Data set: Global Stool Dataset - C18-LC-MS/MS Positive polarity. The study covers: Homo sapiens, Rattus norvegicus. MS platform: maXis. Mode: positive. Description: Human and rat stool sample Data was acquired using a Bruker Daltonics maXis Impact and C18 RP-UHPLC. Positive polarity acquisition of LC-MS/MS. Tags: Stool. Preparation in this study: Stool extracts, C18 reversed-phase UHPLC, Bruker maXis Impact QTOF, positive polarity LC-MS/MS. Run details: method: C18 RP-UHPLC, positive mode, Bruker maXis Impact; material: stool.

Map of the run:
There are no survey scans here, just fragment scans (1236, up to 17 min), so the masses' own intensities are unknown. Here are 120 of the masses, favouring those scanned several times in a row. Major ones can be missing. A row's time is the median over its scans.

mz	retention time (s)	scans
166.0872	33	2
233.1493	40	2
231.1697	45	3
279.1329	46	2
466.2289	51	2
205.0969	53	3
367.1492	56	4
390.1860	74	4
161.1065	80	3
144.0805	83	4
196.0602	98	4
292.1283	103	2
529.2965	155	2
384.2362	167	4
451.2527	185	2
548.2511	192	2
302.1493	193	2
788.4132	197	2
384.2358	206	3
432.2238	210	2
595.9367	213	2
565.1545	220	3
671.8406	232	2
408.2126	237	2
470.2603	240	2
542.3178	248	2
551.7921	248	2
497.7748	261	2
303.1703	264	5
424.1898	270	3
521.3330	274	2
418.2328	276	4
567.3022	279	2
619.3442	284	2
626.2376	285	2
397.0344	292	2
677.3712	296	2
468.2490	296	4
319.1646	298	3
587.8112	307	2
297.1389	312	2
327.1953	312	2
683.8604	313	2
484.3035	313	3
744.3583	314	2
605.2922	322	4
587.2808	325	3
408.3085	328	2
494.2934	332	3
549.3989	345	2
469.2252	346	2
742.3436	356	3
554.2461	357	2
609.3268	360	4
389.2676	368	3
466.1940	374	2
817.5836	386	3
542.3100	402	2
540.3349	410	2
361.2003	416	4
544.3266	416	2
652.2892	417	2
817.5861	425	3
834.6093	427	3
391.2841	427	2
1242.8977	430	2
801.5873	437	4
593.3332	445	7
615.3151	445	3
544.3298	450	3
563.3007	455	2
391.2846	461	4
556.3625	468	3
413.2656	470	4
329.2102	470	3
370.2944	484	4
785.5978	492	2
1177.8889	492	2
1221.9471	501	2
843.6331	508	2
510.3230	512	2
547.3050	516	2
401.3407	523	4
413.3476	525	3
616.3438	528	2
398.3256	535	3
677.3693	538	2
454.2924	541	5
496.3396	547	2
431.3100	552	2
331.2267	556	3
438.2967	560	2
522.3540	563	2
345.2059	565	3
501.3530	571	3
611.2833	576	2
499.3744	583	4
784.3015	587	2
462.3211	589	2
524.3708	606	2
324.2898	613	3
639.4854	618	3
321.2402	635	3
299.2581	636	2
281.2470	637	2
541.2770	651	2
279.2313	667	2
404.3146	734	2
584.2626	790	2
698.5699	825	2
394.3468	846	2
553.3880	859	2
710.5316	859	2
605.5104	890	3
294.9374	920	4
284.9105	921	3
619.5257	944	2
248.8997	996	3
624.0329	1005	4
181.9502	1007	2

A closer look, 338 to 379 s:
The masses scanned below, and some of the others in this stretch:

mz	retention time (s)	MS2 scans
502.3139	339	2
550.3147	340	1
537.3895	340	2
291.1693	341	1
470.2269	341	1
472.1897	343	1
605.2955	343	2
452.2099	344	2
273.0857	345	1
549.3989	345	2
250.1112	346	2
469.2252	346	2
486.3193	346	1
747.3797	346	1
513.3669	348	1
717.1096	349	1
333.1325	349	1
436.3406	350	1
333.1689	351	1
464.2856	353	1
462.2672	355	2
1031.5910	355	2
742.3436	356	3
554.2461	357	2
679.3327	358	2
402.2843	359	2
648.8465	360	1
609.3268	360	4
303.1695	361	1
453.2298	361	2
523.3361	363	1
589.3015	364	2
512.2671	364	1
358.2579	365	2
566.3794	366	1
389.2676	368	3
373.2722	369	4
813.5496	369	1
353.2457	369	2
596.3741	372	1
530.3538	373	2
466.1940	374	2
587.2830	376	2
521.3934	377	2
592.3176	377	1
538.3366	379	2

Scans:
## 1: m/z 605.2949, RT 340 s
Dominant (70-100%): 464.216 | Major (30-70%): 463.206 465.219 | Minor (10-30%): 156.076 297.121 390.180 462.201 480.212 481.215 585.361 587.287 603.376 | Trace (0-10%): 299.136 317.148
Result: C33H41N4O7+; most likely C33H40N4O7 as [M+H]+. No structure assigned. Likely class: Tetrapyrroles and derivatives.
Peak formulas, by exact mass:
156.076: C6H10N3O2+
297.121: C17H17N2O3+
299.136: C17H19N2O3+
317.148: C17H21N2O4+
390.180: C23H24N3O3+
462.201: C26H28N3O5+ loss of C7H13NO2
463.206: C26H29N3O5+•
464.216: C26H30N3O5+ loss of C7H11NO2
480.212: C26H30N3O6+ loss of C7H11NO
587.287: C33H39N4O6+ loss of H2O

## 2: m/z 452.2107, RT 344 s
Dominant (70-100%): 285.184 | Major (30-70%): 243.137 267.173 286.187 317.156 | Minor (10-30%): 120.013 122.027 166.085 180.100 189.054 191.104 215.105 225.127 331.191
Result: C23H34NO6S+; most likely C23H33NO6S as [M+H]+. No structure assigned.
Peak formulas, by exact mass:
122.027: C3H8NO2S+
166.085: C9H12NO2+
180.100: C10H14NO2+
189.054: C11H9O3+
215.105: C14H15O2+
225.127: C16H17O+
243.137: C16H19O2+
267.173: C19H23O+ loss of C4H11NO5S
285.184: C19H25O2+ loss of C4H9NO4S
317.156: C19H25O2S+ loss of C4H9NO4

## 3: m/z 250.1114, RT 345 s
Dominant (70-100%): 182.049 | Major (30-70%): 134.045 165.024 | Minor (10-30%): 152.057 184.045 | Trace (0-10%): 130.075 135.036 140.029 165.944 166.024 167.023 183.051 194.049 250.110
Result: Tentative composition C11H16N5S+. A better scan would help confirm this.
Peak formulas, by exact mass:
134.045: C5H4N5+ loss of C6H12S
182.049: C6H8N5S+ loss of C5H8
194.049: C7H8N5S+ loss of C4H8
250.110: precursor
Possible structures for C11H15N5S [M+H]+ (probability):
0.25 N-(3-methylbut-2-enyl)-2-methylsulfanyl-7H-purin-6-amine, CSc1nc(NCC=C(C)C)c2[nH]cnc2n1
0.03 2-methylsulfanyl-N-pent-1-enyl-7H-purin-6-amine, CCCC=CNc1nc(SC)nc2nc[nH]c12
0.72 none of these

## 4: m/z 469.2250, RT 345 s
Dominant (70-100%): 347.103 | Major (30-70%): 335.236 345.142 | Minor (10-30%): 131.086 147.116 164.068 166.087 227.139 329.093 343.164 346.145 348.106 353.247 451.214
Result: Precursor loses H2O to 451.214. Fragments with one fitting formula: 166.087 C9H12NO2+, 147.116 C11H15+. Formula: undetermined. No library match.

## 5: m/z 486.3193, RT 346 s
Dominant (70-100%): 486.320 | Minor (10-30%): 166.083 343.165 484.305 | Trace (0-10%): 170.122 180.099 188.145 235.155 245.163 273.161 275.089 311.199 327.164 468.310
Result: Tentative composition C29H44NO5+. A better scan would help confirm this.

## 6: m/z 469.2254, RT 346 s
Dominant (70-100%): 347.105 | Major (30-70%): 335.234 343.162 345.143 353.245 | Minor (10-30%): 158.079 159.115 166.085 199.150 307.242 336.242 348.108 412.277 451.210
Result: Formula: undetermined. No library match.

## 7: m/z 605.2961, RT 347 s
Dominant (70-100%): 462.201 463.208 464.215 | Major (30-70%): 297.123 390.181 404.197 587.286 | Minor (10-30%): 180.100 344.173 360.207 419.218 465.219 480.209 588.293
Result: C33H41N4O7+; most likely C33H40N4O7 as [M+H]+. No structure assigned. Likely class: Tetrapyrroles and derivatives.
Peak formulas, by exact mass:
180.100: C8H12N4O+•
297.123: C17H17N2O3+
344.173: C22H22N3O+
360.207: C23H26N3O+
390.181: C23H24N3O3+
462.201: C26H28N3O5+ loss of C7H13NO2
463.208: C28H31O6+ loss of C5H10N4O
464.215: C26H30N3O5+ loss of C7H11NO2
480.209: C26H30N3O6+ loss of C7H11NO
587.286: C33H39N4O6+ loss of H2O
588.293: C33H40N4O6+•

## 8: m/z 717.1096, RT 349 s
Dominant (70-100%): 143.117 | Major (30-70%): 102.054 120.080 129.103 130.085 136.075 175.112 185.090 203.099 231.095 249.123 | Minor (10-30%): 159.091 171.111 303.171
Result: Fragments with one fitting formula: 159.091 C10H11N2+, 120.080 C8H10N+, 102.054 C4H8NO2+. Often a marker: 159.091 (tryptophan immonium), 120.080 (phenylalanine immonium); isomers are possible. Formula: undetermined. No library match.

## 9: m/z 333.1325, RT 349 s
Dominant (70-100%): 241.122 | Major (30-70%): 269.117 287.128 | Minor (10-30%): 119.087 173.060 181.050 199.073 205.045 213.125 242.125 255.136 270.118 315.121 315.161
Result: Ion formula C18H21O6+; adduct and structure open.
Peak formulas, by exact mass:
173.060: C11H9O2+ loss of C7H12O4
181.050: C9H9O4+ loss of C9H12O2
241.122: C16H17O2+ loss of C2H4O4
255.136: C17H19O2+ loss of CH2O4
269.117: C17H17O3+ loss of CH2O2 + H2O
287.128: C17H19O4+ loss of CH2O2
315.121: C18H19O5+ loss of H2O

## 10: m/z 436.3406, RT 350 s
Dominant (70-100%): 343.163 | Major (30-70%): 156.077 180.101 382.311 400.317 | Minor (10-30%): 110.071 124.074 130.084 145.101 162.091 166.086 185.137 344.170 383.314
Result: Tentative composition C26H46NO4+. Some main peaks are unassigned, so the spectrum may be mixed.

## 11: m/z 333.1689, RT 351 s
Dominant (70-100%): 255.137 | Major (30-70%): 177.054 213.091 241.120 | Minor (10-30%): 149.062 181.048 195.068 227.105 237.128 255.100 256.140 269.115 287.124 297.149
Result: Formula: undetermined. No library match.

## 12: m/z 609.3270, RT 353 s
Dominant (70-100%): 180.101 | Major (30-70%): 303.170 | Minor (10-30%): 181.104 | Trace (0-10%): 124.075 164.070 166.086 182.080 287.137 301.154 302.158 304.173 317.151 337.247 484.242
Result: C33H45N4O7+; most likely C33H44N4O7 as [M+H]+. No structure assigned.
Peak formulas, by exact mass:
124.075: C7H10NO+
180.101: C10H14NO2+
301.154: C17H21N2O3+
303.170: C17H23N2O3+
484.242: C26H34N3O6+ loss of C7H11NO

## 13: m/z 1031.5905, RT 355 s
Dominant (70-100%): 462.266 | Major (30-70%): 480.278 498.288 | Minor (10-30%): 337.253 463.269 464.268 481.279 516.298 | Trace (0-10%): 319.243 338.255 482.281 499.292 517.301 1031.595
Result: Ion formula C52H91N2O14S2+; adduct and structure open. Likely class: Steroids and steroid derivatives.

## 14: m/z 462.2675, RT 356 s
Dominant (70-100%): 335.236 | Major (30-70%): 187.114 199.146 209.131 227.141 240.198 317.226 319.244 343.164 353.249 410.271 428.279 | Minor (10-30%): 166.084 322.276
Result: Precursor loses H2S to 428.279. Formula: undetermined. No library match.

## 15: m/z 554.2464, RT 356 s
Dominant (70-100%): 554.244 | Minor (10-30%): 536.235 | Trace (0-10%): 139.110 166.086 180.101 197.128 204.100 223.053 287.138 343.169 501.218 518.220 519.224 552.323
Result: Precursor loses H2O to 536.235. Tentative formulas, best first: C30H34F2N3O5+ 0.17; C27H35F3N3O6+ 0.11. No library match.

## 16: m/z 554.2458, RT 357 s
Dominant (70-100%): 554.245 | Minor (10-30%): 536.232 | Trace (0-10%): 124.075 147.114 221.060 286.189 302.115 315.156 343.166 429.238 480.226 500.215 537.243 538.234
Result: Precursor loses H2O to 536.232, 3 H2O to 500.215. Formula: undetermined. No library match.

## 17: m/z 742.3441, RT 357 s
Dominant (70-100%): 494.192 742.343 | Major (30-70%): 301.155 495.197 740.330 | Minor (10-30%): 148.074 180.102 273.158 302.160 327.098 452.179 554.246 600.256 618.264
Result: Formula: undetermined. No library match.

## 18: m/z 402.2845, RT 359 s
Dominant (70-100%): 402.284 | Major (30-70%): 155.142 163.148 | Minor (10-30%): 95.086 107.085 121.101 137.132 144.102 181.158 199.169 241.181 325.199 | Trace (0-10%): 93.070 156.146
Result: C21H40NO6+; most likely C21H39NO6 as [M+H]+. No structure assigned.
Peak formulas, by exact mass:
93.070: C7H9+
107.085: C8H11+
121.101: C9H13+
137.132: C10H17+
144.102: C7H14NO2+
155.142: C10H19O+
163.148: C12H19+
181.158: C12H21O+
199.169: C12H23O2+
325.199: C18H29O5+
402.284: precursor

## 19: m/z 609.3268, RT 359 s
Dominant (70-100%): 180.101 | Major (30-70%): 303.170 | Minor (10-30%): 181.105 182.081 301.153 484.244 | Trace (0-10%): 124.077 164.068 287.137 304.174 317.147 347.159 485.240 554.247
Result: C33H45N4O7+; most likely C33H44N4O7 as [M+H]+. No structure assigned.
Peak formulas, by exact mass:
180.101: C10H14NO2+
182.081: C9H12NO3+
287.137: C16H19N2O3+
301.153: C17H21N2O3+
303.170: C17H23N2O3+
317.147: C17H21N2O4+
347.159: C18H23N2O5+

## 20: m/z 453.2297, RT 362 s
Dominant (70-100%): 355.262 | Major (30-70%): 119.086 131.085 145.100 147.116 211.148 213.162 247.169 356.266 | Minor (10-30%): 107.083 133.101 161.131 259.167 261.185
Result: Ion formula C24H37O6S+; adduct and structure open.
Peak formulas, by exact mass:
119.086: C9H11+
131.085: C10H11+
133.101: C10H13+
145.100: C11H13+
147.116: C11H15+
211.148: C16H19+
247.169: C16H23O2+
259.167: C17H23O2+ loss of C7H14O4S
261.185: C17H25O2+ loss of C7H12O4S
355.262: C24H35O2+ loss of H2O4S
Possible structures for C24H40O8S [M+H-2H2O]+ (probability):
0.20 Cholic acid 3-sulfate, CC(CCC(=O)O)C1CCC2C3C(O)CC4CC(OS(=O)(=O)O)CCC4(C)C3CC(O)C12C
0.80 none of these

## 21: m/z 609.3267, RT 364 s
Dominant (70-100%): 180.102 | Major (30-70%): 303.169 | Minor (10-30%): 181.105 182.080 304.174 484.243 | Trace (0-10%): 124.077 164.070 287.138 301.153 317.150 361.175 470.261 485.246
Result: C33H45N4O7+; most likely C33H44N4O7 as [M+H]+. No structure assigned. Likely class: Tetrapyrroles and derivatives.
Peak formulas, by exact mass:
164.070: C9H10NO2+
180.102: C10H14NO2+
182.080: C9H12NO3+
287.138: C16H19N2O3+
301.153: C17H21N2O3+
303.169: C17H23N2O3+
317.150: C17H21N2O4+
361.175: C19H25N2O5+
470.261: C26H36N3O5+ loss of C7H9NO2
484.243: C26H34N3O6+ loss of C7H11NO

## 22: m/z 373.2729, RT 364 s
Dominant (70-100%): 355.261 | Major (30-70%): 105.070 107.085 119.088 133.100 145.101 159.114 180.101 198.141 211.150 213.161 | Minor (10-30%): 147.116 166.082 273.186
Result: Ion formula C24H37O3+; adduct and structure open. Some main peaks are unassigned, so the spectrum may be mixed.

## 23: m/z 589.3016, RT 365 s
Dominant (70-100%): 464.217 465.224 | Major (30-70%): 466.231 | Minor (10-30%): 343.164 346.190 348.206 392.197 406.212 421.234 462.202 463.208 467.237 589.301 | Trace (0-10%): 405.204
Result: C33H41N4O6+; most likely C33H40N4O6 as [M+H]+. No structure assigned.
Peak formulas, by exact mass:
343.164: C19H23N2O4+
346.190: C22H24N3O+
348.206: C22H26N3O+
392.197: C23H26N3O3+ loss of C10H15NO3
405.204: C26H29O4+ loss of C7H12N4O2
406.212: C24H28N3O3+ loss of C9H13NO3
463.208: C28H31O6+ loss of C5H10N4
464.217: C26H30N3O5+ loss of C7H11NO
465.224: C28H33O6+ loss of C5H8N4
466.231: C26H32N3O5+ loss of C7H9NO
589.301: precursor
Possible structures for C33H40N4O6 [M+H]+ (probability):
0.13 CC=C1C(=CC2=NC(=Cc3[nH]c(CC4NC(=O)C(CC)=C4C)c(C)c3CCC(=O)O)C(CCC(=O)O)=C2C)NC(=O)C1C (in silico)
0.87 none of these

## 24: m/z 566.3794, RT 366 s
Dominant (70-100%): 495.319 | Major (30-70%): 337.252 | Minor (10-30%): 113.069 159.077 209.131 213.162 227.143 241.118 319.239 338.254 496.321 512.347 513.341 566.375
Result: Tentative: Citrulline-CA (C30H51N3O7, [M+H]+), CC(CCC(=O)NC(CCCNC(N)=O)C(=O)O)C1CCC2C3C(O)CC4CC(O)CCC4(C)C3CC(O)C12C, or a close isomer.
Peak formulas, by exact mass:
159.077: C6H11N2O3+
209.131: C16H17+
213.162: C16H21+
227.143: C16H19O+
241.118: C11H17N2O4+
495.319: C30H43N2O4+
512.347: C30H46N3O4+ loss of 3 H2O
513.341: C26H47N3O7+•
566.375: precursor

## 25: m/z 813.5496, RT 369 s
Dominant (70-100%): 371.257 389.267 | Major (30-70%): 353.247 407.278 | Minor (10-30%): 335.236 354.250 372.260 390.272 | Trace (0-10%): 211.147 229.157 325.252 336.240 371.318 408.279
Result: Ion formula C48H77O10+; adduct and structure open. Likely class: Steroids and steroid derivatives.
Peak formulas, by exact mass:
325.252: C23H33O+
335.236: C24H31O+
353.247: C24H33O2+
371.257: C24H35O3+
389.267: C24H37O4+
407.278: C24H39O5+

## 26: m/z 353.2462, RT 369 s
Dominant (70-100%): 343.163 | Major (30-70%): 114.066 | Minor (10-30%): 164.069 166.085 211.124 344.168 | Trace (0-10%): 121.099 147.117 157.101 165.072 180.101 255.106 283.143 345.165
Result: Tentative composition C24H33O2+. Possibly formed in the source. Some main peaks are unassigned, so the spectrum may be mixed.

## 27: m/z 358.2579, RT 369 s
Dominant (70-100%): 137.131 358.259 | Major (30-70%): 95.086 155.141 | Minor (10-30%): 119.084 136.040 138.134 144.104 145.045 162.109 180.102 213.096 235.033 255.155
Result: Tentative composition C19H36NO5+. Some main peaks are unassigned, so the spectrum may be mixed.

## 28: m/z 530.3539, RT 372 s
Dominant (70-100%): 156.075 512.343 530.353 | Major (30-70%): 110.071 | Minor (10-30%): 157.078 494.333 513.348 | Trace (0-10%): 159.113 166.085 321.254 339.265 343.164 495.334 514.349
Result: Precursor loses H2O to 512.343, 2 H2O to 494.333. Fragments with one fitting formula: 110.071 C5H8N3+. Often a marker: 110.071 (histidine immonium); isomers are possible. Formula: undetermined. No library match.

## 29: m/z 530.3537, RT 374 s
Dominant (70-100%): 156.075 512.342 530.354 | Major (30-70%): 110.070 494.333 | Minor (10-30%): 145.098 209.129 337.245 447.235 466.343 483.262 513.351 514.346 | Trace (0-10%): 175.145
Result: C28H49N3NaO5+ fits the precursor's mass; [M+Na]+ of C28H49N3O5. Structure not assigned.
Peak formulas, by exact mass:
512.342: C28H47N3NaO4+ loss of H2O
513.351: C28H48N3NaO4+•
530.354: precursor

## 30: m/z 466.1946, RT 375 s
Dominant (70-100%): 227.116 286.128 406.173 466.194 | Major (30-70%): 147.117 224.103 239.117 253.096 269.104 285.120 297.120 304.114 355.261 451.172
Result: Tentative composition C25H28N3O6+. A better scan would help confirm this.
Peak formulas, by exact mass:
147.117: C11H15+
224.103: C10H14N3O3+
227.116: C14H15N2O+
239.117: C15H15N2O+
253.096: C15H13N2O2+
269.104: C16H15NO3+•
285.120: C13H19NO6+•
286.128: C13H20NO6+ loss of C12H8N2
297.120: C14H19NO6+•
406.173: C23H24N3O4+ loss of C2H4O2
451.172: C24H25N3O6+•
466.194: precursor
Possible structures for C25H27N3O6 [M+H]+ (probability):
0.15 Uroerythrin, C=CC1=C(C)C(=O)N=C1C=c1[nH]c(=Cc2[nH]c(O)c(C)c2CCC(=O)O)c(CCC(=O)O)c1C
0.05 C=CC1=C(C)C(C=c2[nH]c(=Cc3[nH]c(O)c(C)c3CCC(=O)O)c(CCC(=O)O)c2C)=NC1=O
0.04 C=CC1=C(C)C(=O)NC1=Cc1[nH]c(C=C2NC(=O)C(C)=C2CCC(=O)O)c(CCC(=O)O)c1C
0.04 C=CC1=C(C)C(=Cc2[nH]c(C=C3NC(=O)C(C)=C3CCC(=O)O)c(CCC(=O)O)c2C)NC1=O
0.72 none of these

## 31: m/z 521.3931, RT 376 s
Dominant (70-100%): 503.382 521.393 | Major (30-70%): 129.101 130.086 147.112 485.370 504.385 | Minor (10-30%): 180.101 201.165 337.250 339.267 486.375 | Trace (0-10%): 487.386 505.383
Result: [M+H]+ of C30H52N2O5: Lys-DCA, CC(CCC(=O)NC(CCCCN)C(=O)O)C1CCC2C3CCC4CC(O)CCC4(C)C3CC(O)C12C, or an isomer much like it.
Peak formulas, by exact mass:
129.101: C6H13N2O+
130.086: C6H12NO2+
147.112: C6H15N2O2+
180.101: C10H14NO2+
485.370: C30H49N2O3+ loss of 2 H2O
503.382: C30H51N2O4+ loss of H2O
521.393: precursor
Possible structures for C30H52N2O5 [M+H]+ (probability):
0.14 Lys-DCA, CC(CCC(=O)NC(CCCCN)C(=O)O)C1CCC2C3CCC4CC(O)CCC4(C)C3CC(O)C12C
0.03 CC(CCC(=O)NCCCCC(N)C(=O)O)C1CCC2C3CCC4CC(O)CCC4(C)C3CC(O)C12C
0.83 none of these

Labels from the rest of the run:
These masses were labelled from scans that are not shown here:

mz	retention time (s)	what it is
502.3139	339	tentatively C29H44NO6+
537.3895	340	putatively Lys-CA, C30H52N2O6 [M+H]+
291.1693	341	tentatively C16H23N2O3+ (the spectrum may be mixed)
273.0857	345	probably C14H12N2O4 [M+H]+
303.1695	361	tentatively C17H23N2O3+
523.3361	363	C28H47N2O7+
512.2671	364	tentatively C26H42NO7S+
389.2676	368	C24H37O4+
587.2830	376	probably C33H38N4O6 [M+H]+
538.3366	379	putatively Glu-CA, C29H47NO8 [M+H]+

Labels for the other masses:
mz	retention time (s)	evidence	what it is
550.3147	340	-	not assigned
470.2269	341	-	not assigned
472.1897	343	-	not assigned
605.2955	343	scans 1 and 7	probably C33H40N4O7 [M+H]+
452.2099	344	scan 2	probably C23H33NO6S [M+H]+
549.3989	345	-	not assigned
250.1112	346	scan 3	tentatively C11H16N5S+
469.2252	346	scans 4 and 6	not assigned
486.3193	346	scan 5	tentatively C29H44NO5+
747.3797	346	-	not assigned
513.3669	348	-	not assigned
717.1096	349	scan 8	not assigned
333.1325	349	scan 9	C18H21O6+
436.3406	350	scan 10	tentatively C26H46NO4+ (the spectrum may be mixed)
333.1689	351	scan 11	not assigned
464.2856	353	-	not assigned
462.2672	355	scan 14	not assigned
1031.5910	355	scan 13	C52H91N2O14S2+
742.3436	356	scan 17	not assigned
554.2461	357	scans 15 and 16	not assigned
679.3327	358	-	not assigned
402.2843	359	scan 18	probably C21H39NO6 [M+H]+
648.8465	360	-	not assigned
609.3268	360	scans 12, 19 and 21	probably C33H44N4O7 [M+H]+
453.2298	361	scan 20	C24H37O6S+
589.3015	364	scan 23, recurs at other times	probably C33H40N4O6 [M+H]+ (perhaps background, or a peak's tail)
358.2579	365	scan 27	tentatively C19H36NO5+ (the spectrum may be mixed)
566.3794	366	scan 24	tentatively Citrulline-CA or an isomer, C30H51N3O7 [M+H]+
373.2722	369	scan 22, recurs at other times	probably C24H37O3+ (the spectrum may be mixed) (perhaps background, or a peak's tail)
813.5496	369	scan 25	C48H77O10+
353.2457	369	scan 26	tentatively C24H33O2+ (the spectrum may be mixed)
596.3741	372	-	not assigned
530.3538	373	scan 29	probably C28H49N3O5 [M+Na]+
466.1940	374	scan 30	tentatively C25H28N3O6+
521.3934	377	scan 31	Lys-DCA or an isomer, C30H52N2O5 [M+H]+
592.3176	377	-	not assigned